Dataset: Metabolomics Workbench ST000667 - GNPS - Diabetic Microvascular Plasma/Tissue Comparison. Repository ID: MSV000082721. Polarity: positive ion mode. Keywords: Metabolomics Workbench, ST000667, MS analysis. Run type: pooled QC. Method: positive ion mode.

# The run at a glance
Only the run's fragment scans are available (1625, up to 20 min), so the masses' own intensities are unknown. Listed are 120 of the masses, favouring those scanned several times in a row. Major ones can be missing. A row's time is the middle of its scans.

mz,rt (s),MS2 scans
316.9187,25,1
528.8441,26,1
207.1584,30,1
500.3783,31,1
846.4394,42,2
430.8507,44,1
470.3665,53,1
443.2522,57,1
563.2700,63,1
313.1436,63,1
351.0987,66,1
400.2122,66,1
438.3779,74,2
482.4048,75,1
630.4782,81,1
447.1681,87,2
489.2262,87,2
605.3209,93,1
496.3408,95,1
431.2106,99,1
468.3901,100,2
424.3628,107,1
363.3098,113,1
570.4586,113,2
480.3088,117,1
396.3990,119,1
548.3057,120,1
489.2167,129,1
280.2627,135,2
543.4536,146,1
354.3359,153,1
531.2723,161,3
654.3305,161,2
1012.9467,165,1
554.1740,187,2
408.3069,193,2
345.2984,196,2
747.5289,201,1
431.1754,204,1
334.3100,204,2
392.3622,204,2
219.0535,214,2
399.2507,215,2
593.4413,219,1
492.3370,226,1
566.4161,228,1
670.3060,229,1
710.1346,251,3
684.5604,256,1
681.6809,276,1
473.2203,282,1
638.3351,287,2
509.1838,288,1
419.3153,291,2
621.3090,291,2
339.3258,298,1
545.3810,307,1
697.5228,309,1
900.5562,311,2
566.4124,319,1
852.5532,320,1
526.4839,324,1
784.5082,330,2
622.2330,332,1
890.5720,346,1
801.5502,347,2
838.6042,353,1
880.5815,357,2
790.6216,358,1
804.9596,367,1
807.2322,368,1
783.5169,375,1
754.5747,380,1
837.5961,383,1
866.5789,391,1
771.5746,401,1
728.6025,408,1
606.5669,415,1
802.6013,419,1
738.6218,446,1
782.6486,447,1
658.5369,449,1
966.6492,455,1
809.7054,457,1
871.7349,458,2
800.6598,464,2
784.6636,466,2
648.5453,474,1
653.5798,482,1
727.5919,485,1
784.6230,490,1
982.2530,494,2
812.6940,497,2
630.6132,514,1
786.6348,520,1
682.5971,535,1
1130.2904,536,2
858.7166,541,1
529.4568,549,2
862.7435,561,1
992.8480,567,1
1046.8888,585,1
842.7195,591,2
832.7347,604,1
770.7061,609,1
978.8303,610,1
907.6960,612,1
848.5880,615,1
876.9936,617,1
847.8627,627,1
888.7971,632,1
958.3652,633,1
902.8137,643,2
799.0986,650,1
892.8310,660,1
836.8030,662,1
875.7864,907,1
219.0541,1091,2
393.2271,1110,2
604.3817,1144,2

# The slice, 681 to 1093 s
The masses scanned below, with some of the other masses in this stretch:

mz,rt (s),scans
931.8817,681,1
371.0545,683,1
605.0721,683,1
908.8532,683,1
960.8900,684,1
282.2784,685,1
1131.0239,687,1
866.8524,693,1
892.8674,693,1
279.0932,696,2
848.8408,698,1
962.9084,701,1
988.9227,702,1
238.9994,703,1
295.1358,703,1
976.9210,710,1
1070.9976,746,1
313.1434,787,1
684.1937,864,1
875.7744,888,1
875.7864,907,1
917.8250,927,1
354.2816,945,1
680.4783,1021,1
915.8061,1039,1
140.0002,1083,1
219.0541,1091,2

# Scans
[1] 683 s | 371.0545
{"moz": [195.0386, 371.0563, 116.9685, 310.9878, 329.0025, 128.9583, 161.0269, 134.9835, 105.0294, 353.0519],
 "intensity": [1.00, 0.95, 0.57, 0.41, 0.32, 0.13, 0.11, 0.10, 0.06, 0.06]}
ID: Likely metal adduct ion.

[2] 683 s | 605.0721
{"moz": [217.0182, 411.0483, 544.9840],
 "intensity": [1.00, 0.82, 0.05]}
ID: Formula candidates: C26H21O17+, score 0.12.

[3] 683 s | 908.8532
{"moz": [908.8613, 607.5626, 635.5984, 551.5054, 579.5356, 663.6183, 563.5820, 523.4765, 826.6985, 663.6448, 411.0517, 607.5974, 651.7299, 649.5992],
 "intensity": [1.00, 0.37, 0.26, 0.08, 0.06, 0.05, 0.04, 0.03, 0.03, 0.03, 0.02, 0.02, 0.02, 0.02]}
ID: Tentative composition C57H114NO6+. Class: Glycerolipids. A better scan would help confirm this.
Peak formulas, by exact mass: 523.4765: C33H63O4+; 551.5054: C35H67O4+; 579.5356: C37H71O4+; 635.5984: C41H79O4+; 908.8613: C57H114NO6+ (precursor)

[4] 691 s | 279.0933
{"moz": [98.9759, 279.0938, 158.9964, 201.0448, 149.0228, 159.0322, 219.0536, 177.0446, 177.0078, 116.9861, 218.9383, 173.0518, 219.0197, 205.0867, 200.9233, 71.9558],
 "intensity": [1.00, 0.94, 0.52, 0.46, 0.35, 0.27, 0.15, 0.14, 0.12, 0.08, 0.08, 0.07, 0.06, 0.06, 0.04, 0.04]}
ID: The ion is C18H16OP+. Some main peaks are unassigned, so the spectrum may be mixed.

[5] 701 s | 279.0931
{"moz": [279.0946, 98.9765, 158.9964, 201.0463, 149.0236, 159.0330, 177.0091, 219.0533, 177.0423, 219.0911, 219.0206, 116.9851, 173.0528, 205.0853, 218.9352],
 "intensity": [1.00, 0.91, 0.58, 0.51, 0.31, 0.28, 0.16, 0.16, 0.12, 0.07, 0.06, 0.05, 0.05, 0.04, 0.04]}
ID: The ion is C18H16OP+. Some main peaks are unassigned, so the spectrum may be mixed.

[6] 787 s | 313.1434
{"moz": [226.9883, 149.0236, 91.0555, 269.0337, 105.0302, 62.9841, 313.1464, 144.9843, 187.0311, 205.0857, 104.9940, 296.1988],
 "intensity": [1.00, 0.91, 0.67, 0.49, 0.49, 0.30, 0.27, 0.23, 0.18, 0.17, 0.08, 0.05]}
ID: Ion C19H21O4+, likely [M+H]+ of C19H20O4; structure open. Some main peaks are unassigned, so the spectrum may be mixed.

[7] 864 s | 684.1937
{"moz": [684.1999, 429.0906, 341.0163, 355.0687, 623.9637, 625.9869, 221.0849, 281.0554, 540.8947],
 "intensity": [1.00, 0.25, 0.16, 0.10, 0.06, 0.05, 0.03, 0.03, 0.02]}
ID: Likely siloxane background ion.

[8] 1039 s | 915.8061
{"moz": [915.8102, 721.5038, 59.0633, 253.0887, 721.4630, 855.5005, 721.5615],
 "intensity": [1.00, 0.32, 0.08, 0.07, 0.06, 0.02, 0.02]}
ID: Tentative composition C57H107N2O6+. This ion alone may not settle the call.

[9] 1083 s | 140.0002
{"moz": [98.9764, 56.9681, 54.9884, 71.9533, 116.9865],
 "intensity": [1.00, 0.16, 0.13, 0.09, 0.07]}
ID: Likely inorganic or metal-containing ion.

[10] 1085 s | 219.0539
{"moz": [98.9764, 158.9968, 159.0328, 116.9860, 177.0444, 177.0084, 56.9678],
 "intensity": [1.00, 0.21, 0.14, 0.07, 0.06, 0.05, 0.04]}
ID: Likely metal adduct ion.

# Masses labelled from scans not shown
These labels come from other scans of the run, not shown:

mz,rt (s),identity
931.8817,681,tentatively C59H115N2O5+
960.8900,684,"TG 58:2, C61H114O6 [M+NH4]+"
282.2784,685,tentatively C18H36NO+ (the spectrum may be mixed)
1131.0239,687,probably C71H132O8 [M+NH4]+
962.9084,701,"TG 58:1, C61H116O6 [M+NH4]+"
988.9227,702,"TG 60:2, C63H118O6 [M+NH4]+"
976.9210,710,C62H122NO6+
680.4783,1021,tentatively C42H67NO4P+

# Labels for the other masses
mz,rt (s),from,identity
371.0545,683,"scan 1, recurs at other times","probably a metal adduct ion (perhaps background, or a peak's tail)"
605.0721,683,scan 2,unlabelled
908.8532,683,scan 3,tentatively C57H114NO6+
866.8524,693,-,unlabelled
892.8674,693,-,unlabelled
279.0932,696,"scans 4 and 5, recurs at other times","probably C18H16OP+ (the spectrum may be mixed) (perhaps background, or a peak's tail)"
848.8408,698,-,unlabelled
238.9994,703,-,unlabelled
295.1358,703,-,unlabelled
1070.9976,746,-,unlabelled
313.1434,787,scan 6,probably C19H20O4 [M+H]+ (the spectrum may be mixed)
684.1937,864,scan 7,probably a siloxane background ion
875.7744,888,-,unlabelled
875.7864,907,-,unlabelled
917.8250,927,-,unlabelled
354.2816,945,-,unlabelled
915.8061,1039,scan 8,tentatively C57H107N2O6+
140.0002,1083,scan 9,probably an inorganic or metal-containing ion
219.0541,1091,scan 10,probably a metal adduct ion